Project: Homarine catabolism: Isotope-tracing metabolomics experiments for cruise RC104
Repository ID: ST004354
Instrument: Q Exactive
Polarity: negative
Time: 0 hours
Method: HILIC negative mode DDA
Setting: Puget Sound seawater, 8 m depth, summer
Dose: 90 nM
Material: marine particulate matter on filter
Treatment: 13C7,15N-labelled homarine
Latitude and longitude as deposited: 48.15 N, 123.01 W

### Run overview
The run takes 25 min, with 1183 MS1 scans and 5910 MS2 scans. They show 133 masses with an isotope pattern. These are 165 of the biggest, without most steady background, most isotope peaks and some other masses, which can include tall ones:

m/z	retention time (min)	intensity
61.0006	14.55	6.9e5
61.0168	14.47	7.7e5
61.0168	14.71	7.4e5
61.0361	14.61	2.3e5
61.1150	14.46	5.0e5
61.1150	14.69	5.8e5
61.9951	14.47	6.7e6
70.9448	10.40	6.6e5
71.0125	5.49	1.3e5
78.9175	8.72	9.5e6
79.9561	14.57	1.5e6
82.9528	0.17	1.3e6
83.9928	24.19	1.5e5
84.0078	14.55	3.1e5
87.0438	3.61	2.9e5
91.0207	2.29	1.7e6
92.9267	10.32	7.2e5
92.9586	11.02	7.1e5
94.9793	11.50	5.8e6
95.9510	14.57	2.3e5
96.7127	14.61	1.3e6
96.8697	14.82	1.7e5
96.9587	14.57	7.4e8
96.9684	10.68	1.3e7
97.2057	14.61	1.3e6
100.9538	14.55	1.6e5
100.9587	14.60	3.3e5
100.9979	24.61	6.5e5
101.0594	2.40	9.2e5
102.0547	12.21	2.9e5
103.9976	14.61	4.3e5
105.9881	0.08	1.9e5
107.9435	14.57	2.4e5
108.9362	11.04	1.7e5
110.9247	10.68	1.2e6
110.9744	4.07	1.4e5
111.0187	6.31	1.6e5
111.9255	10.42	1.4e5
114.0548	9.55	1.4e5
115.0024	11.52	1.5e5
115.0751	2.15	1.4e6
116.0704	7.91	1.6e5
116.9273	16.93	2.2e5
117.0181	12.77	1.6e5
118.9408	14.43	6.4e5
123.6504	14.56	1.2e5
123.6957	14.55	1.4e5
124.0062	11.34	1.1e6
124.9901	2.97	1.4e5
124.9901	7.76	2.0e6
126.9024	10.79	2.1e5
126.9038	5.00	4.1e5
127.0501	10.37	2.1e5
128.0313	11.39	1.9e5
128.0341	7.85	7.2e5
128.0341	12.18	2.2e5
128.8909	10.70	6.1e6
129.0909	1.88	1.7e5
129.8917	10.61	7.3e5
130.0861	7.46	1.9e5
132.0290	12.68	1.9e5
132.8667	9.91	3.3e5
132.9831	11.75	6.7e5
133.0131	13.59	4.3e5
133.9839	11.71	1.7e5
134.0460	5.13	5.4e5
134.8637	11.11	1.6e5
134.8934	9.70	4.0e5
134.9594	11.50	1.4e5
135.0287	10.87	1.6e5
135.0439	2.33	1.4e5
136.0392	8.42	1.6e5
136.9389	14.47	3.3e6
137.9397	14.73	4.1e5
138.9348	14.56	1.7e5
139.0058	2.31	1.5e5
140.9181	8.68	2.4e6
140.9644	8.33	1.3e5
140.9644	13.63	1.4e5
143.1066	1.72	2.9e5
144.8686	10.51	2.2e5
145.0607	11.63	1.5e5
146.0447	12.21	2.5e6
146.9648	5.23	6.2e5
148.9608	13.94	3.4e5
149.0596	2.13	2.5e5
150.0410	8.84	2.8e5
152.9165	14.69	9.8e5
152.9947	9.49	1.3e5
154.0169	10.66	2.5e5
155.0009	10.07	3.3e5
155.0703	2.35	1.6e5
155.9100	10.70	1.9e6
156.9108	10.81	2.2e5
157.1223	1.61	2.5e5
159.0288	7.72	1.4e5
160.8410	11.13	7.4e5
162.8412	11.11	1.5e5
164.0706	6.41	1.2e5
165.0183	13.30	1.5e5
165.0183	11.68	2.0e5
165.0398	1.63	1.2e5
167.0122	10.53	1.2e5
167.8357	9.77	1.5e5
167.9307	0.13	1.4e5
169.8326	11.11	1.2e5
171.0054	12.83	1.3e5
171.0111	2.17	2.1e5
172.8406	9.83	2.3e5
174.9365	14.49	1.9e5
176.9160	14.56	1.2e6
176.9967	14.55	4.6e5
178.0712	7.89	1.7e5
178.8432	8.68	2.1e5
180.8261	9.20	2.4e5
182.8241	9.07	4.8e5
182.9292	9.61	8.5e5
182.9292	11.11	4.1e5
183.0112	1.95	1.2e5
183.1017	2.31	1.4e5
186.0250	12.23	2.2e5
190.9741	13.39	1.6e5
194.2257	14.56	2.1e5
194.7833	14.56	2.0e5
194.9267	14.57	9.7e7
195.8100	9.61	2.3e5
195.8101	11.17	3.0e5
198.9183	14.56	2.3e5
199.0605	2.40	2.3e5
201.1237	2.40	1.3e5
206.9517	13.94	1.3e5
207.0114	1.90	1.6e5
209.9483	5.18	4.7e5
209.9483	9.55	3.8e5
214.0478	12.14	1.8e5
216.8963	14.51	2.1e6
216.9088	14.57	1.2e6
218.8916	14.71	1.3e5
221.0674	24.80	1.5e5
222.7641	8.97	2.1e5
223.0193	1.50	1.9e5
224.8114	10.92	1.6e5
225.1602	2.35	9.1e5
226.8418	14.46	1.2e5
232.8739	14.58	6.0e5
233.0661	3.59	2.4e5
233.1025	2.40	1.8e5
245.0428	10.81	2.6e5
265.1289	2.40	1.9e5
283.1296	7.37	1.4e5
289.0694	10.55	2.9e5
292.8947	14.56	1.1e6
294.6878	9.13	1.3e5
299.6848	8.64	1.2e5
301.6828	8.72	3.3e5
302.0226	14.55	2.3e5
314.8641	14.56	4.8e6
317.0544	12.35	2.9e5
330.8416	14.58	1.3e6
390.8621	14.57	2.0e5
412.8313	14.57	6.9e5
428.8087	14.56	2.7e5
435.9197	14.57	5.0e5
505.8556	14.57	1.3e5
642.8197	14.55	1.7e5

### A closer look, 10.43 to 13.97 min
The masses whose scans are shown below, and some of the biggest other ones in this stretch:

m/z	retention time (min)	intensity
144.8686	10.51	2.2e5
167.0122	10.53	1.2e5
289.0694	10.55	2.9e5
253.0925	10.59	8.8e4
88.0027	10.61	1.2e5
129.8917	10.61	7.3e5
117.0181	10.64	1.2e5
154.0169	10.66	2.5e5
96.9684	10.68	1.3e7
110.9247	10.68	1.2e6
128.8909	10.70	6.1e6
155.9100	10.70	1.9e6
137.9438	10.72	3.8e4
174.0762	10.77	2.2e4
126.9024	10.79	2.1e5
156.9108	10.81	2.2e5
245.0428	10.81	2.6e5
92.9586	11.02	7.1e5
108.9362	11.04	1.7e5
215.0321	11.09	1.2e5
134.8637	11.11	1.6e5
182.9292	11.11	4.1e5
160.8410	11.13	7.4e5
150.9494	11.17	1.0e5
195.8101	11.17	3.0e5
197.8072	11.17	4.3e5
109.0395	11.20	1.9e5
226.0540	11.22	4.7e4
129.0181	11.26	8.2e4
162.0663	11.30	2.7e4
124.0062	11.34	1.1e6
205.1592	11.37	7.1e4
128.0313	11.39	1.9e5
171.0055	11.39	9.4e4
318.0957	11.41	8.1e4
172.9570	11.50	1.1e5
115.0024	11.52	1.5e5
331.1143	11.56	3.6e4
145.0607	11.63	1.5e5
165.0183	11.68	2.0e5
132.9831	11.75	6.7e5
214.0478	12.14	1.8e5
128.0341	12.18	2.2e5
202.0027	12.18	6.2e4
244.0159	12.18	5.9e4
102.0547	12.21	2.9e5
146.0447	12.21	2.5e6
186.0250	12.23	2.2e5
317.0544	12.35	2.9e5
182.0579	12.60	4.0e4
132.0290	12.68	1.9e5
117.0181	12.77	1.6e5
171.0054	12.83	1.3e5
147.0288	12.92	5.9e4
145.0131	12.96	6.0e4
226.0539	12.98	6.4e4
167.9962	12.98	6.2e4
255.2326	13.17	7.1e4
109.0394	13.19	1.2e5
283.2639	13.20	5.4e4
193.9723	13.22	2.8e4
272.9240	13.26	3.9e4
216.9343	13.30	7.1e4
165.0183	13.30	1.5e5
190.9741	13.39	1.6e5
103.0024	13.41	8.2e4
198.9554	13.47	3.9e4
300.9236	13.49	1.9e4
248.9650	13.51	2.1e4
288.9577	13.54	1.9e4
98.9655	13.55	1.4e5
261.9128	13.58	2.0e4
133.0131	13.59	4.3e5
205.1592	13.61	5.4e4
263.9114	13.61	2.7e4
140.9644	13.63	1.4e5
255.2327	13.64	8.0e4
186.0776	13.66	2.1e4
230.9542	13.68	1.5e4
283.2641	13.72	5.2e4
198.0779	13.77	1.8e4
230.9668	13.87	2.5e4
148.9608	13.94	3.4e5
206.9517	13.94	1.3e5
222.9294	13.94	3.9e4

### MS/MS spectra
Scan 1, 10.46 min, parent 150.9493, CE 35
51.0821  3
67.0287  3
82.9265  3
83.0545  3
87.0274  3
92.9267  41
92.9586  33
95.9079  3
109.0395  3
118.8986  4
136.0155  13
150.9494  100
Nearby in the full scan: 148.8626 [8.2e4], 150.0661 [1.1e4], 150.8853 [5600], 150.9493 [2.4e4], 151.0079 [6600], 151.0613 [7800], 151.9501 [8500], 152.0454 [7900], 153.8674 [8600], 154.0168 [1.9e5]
Reads as inorganic or metal-containing ion.

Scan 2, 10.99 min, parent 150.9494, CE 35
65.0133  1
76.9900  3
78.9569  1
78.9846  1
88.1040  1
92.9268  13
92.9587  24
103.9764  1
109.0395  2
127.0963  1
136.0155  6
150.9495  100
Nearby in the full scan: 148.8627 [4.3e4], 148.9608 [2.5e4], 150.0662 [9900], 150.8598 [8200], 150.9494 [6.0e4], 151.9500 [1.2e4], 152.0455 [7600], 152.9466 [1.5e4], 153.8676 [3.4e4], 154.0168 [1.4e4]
Reads as inorganic or metal-containing ion.

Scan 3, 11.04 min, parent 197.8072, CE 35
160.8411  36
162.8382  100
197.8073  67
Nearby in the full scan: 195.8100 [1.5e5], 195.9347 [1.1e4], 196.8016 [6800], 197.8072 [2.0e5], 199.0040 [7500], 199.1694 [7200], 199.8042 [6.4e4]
Reads as inorganic or metal-containing ion. This scan alone may not settle the call.

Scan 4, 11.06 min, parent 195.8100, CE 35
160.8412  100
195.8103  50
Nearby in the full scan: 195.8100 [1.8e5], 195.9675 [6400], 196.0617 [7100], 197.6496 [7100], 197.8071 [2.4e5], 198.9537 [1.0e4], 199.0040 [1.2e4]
Reads as inorganic or metal-containing ion. This scan alone may not settle the call.

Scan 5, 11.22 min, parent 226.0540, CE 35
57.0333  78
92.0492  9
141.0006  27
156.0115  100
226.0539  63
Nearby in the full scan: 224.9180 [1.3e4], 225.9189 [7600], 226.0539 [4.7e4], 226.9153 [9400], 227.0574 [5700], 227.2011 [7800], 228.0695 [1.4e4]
Composition C10H12NO3S-; not identified further.

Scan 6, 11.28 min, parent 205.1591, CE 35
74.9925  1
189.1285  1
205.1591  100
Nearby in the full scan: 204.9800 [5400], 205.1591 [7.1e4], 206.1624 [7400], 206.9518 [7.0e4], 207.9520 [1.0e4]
Tentative composition C14H21O-.
Fragment ions: 205.1591 C14H21O- precursor | 189.1285 C13H17O- (loss of CH4)
Structure candidates for C14H22O [M-H]-, most likely first: 29% 2,6-Di-tert-butylphenol, CC(C)(C)c1cccc(C(C)(C)C)c1O | 9% 2,4-di-tert-Butylphenol, CC(C)(C)c1ccc(O)c(C(C)(C)C)c1 | 7% 2,6-Di(butan-2-yl)phenol, CCC(C)c1cccc(C(C)CC)c1O | 4% 2,5-Di-tert-butylphenol, CC(C)(C)c1ccc(C(C)(C)C)c(O)c1 | 51% other

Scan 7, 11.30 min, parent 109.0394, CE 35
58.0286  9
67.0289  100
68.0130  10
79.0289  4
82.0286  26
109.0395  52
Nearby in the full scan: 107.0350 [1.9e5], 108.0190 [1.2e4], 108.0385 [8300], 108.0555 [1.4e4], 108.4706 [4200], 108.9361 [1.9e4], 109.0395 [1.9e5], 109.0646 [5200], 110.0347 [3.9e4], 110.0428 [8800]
Losses from the precursor: HCN to 82.0286, C2H2O to 67.0289.

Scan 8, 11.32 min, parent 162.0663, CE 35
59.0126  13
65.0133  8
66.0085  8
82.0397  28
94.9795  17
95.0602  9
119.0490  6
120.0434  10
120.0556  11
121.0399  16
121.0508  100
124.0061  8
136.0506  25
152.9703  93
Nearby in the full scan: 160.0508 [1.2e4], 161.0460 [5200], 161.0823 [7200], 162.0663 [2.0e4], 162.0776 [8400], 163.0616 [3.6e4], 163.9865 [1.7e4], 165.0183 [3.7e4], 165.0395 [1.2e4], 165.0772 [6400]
Losses from the precursor: C2H2O to 120.0556. Low-mass fragments fit 121.0508 C4H9O4-.

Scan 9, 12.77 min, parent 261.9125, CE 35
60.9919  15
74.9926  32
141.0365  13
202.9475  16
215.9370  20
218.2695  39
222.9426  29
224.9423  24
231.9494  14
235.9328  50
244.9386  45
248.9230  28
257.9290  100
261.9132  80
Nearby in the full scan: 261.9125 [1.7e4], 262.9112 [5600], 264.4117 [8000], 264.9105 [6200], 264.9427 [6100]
Reads as inorganic or metal-containing ion.

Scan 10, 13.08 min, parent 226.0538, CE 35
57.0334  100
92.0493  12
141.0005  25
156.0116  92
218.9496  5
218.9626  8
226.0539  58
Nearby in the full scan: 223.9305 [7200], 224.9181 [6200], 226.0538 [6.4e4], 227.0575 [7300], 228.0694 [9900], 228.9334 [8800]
Tentative composition C10H12NO3S-. This spectrum alone may not be enough to confirm it.

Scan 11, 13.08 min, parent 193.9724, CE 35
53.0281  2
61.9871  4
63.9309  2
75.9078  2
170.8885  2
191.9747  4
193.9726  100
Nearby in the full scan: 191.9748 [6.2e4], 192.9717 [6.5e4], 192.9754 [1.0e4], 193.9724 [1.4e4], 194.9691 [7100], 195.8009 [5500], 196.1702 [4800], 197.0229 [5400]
Reads as inorganic or metal-containing ion.

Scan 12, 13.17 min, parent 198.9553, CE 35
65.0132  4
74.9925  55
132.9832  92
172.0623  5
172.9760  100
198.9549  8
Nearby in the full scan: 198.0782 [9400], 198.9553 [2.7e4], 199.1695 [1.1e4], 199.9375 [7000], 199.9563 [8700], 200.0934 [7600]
Reads as inorganic or metal-containing ion.

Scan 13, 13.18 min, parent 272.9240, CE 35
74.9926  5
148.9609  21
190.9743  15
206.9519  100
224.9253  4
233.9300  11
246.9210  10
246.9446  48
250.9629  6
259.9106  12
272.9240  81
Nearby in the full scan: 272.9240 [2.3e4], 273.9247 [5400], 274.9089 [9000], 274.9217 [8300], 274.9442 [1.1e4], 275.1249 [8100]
Reads as inorganic or metal-containing ion.

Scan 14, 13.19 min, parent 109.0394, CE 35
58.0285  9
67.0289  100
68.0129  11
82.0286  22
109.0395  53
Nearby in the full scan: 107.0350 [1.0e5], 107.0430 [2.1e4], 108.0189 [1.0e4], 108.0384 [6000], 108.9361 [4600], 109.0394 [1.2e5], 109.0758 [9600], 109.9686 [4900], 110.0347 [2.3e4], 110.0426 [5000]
Losses from the precursor: HCN to 82.0286, C2H2O to 67.0289.

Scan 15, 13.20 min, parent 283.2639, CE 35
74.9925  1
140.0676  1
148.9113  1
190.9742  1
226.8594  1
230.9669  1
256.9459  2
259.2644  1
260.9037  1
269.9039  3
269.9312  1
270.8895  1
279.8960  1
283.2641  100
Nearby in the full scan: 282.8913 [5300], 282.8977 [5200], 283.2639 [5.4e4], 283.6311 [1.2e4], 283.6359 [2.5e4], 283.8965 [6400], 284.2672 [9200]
Tentative composition C18H35O2-.

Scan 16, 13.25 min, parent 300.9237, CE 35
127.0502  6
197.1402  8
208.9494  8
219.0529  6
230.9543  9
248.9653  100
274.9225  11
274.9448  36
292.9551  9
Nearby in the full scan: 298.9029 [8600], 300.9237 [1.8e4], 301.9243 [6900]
Reads as inorganic or metal-containing ion.

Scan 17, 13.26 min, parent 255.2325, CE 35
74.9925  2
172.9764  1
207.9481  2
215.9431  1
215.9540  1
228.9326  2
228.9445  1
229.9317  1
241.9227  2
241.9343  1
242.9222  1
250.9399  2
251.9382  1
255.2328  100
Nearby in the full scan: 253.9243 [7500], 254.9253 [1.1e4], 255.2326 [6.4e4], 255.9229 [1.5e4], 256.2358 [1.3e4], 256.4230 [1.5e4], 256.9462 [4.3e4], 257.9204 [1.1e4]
Composition C16H31O2-; not identified further.

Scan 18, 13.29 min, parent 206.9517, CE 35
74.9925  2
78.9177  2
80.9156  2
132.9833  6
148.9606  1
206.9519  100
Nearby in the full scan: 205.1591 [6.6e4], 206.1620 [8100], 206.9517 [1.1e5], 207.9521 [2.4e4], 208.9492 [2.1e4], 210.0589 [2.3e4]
Reads as inorganic or metal-containing ion.

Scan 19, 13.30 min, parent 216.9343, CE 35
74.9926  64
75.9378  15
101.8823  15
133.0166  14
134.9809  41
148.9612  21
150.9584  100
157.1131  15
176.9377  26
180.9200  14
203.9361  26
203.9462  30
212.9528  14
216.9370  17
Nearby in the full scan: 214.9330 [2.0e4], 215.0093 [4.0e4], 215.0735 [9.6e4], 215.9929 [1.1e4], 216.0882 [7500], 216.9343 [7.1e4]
Reads as inorganic or metal-containing ion.

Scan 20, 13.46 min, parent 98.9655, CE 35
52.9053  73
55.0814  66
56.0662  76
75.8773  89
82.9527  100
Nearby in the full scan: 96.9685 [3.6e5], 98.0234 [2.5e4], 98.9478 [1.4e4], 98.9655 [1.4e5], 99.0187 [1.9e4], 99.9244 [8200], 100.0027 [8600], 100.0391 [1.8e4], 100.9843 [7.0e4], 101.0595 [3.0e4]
Reads as inorganic or metal-containing ion.

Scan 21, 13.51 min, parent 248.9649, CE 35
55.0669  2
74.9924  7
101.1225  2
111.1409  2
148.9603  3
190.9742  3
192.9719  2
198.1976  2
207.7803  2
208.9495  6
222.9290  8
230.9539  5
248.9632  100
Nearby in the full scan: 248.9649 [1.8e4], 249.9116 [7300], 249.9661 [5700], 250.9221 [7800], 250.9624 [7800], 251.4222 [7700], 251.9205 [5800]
Reads as inorganic or metal-containing ion.

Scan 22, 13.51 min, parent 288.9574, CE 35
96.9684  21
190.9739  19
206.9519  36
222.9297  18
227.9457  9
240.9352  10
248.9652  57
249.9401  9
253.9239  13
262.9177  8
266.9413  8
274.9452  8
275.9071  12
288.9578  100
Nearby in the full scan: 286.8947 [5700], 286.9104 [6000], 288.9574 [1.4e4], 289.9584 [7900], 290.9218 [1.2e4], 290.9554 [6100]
Reads as inorganic or metal-containing ion.

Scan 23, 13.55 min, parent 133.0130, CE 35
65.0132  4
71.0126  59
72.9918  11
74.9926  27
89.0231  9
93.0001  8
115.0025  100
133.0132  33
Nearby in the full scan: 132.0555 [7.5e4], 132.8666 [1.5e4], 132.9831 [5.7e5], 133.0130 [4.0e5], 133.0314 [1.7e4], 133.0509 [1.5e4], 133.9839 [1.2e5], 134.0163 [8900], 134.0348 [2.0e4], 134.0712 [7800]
Losses from the precursor: H2O to 115.0025. The spectrum may be mixed.

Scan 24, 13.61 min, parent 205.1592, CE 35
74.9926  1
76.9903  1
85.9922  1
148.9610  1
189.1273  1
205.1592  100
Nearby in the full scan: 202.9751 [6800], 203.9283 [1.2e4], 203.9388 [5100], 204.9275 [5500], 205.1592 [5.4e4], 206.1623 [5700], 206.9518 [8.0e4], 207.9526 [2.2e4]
Tentative composition C14H21O-.

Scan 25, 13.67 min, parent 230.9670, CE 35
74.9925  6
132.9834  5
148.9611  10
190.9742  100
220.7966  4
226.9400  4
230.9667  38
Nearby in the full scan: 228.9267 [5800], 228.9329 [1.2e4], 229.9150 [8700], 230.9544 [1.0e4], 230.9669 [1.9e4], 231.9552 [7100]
Reads as inorganic or metal-containing ion.

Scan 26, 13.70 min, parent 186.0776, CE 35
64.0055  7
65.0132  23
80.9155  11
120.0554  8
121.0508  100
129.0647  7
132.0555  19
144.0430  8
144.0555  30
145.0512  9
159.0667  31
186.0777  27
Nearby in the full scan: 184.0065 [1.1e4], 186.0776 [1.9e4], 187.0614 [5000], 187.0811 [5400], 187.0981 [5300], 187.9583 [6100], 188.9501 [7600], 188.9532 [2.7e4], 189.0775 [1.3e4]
Losses from the precursor: HCN to 159.0667. Low-mass fragments fit 159.0667 C7H11O4-, 145.0512 C6H9O4-.

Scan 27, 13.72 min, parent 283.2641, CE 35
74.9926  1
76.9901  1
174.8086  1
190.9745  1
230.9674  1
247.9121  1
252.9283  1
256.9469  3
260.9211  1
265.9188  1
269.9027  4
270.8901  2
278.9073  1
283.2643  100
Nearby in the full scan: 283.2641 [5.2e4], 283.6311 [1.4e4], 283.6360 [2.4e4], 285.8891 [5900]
Tentative composition C18H35O2-.

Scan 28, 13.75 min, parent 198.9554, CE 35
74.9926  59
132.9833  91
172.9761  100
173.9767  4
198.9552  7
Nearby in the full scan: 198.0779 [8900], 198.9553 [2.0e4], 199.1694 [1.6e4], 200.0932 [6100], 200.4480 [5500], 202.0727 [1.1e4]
Reads as inorganic or metal-containing ion.

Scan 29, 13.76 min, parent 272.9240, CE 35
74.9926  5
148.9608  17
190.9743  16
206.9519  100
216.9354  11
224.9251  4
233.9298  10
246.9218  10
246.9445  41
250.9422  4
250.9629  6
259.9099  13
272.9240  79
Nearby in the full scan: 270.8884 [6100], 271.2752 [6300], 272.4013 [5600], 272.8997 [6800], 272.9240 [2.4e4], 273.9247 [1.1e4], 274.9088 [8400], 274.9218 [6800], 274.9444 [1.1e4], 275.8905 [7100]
Reads as inorganic or metal-containing ion.

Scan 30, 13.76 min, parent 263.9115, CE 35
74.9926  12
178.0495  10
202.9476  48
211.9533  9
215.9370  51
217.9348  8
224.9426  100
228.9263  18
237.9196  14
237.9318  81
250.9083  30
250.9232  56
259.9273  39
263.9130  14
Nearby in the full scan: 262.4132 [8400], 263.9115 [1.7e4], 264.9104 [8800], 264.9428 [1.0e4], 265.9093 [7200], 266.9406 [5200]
Reads as inorganic or metal-containing ion.

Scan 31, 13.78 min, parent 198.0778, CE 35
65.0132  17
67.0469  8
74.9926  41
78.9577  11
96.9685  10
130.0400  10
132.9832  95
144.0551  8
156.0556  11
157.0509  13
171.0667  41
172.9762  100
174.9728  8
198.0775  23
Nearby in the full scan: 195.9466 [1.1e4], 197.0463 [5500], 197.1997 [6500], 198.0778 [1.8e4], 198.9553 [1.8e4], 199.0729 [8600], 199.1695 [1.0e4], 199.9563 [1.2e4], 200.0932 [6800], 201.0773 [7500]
Losses from the precursor: HCN to 171.0667. Low-mass fragments fit 171.0667 C8H11O4-, 157.0509 C7H9O4-.

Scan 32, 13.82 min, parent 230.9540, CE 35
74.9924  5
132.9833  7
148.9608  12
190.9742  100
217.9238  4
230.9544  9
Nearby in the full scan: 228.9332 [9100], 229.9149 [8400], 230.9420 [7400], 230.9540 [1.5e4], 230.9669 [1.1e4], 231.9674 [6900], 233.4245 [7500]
Reads as inorganic or metal-containing ion. The spectrum may be mixed.

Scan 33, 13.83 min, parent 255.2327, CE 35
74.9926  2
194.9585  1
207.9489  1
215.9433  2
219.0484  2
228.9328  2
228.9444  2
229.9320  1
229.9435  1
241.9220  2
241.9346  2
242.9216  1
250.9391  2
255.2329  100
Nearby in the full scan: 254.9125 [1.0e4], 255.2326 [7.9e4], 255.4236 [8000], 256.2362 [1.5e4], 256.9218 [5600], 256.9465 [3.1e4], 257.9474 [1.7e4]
Composition C16H31O2-; not identified further.

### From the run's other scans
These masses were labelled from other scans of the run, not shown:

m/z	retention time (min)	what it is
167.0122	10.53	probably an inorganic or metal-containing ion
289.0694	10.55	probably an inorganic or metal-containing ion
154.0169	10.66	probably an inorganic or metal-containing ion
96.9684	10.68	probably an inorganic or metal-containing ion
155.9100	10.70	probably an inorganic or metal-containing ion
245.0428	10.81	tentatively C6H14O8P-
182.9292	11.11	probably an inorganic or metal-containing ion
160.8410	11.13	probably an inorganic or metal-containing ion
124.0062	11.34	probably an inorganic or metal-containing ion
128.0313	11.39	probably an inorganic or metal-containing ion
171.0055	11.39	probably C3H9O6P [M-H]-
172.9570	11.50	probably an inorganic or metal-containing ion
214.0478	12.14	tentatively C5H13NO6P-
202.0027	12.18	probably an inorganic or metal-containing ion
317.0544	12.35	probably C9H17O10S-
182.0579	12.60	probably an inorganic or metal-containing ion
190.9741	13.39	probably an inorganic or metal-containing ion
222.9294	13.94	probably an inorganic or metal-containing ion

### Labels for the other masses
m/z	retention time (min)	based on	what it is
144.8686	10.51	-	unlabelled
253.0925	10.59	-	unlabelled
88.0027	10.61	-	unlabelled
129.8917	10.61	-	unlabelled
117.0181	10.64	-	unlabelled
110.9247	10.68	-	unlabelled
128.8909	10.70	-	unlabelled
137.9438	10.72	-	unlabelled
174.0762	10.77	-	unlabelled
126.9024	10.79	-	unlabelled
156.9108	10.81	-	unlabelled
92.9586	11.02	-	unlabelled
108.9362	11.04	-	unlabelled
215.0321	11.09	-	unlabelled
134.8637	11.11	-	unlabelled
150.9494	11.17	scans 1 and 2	probably an inorganic or metal-containing ion
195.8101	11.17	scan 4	probably an inorganic or metal-containing ion
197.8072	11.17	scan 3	probably an inorganic or metal-containing ion
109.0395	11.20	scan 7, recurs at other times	unlabelled (perhaps background, or a peak's tail)
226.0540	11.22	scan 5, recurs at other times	probably C10H12NO3S- (perhaps background, or a peak's tail)
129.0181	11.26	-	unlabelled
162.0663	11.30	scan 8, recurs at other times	unlabelled (perhaps background, or a peak's tail)
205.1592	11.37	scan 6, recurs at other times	tentatively C14H21O- (perhaps background, or a peak's tail)
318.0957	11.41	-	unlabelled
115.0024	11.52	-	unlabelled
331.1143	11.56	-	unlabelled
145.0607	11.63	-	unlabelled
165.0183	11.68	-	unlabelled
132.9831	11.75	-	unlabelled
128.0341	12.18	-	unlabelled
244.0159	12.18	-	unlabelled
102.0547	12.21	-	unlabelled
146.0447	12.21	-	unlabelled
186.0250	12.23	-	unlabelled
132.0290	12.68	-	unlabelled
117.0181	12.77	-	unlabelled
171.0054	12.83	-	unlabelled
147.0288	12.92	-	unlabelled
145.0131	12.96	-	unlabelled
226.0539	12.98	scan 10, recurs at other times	tentatively C10H12NO3S- (perhaps background, or a peak's tail)
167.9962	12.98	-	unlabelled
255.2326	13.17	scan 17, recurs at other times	probably C16H31O2- (perhaps background, or a peak's tail)
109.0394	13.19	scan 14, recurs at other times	unlabelled (perhaps background, or a peak's tail)
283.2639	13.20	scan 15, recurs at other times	tentatively C18H35O2- (perhaps background, or a peak's tail)
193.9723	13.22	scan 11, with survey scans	probably an isotope peak of 191.9748
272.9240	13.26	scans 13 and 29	probably an inorganic or metal-containing ion
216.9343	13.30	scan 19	probably an inorganic or metal-containing ion
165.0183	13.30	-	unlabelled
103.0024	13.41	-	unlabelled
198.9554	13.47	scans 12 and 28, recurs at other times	probably an inorganic or metal-containing ion (perhaps background, or a peak's tail)
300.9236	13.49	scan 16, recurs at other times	probably an inorganic or metal-containing ion (perhaps background, or a peak's tail)
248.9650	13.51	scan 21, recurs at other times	probably an inorganic or metal-containing ion (perhaps background, or a peak's tail)
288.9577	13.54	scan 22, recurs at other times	probably an inorganic or metal-containing ion (perhaps background, or a peak's tail)
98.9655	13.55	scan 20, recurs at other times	probably an inorganic or metal-containing ion (perhaps background, or a peak's tail)
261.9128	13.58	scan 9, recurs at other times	probably an inorganic or metal-containing ion (perhaps background, or a peak's tail)
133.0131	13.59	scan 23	unlabelled
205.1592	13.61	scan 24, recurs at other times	tentatively C14H21O- (perhaps background, or a peak's tail)
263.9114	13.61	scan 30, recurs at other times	probably an inorganic or metal-containing ion (perhaps background, or a peak's tail)
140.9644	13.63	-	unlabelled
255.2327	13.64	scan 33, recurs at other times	probably C16H31O2- (perhaps background, or a peak's tail)
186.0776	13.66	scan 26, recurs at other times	unlabelled (perhaps background, or a peak's tail)
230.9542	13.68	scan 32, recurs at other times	probably an inorganic or metal-containing ion (perhaps background, or a peak's tail)
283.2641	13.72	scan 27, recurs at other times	tentatively C18H35O2- (perhaps background, or a peak's tail)
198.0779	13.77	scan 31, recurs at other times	unlabelled (perhaps background, or a peak's tail)
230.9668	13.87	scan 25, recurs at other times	probably an inorganic or metal-containing ion (perhaps background, or a peak's tail)
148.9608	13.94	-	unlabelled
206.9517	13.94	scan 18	probably an inorganic or metal-containing ion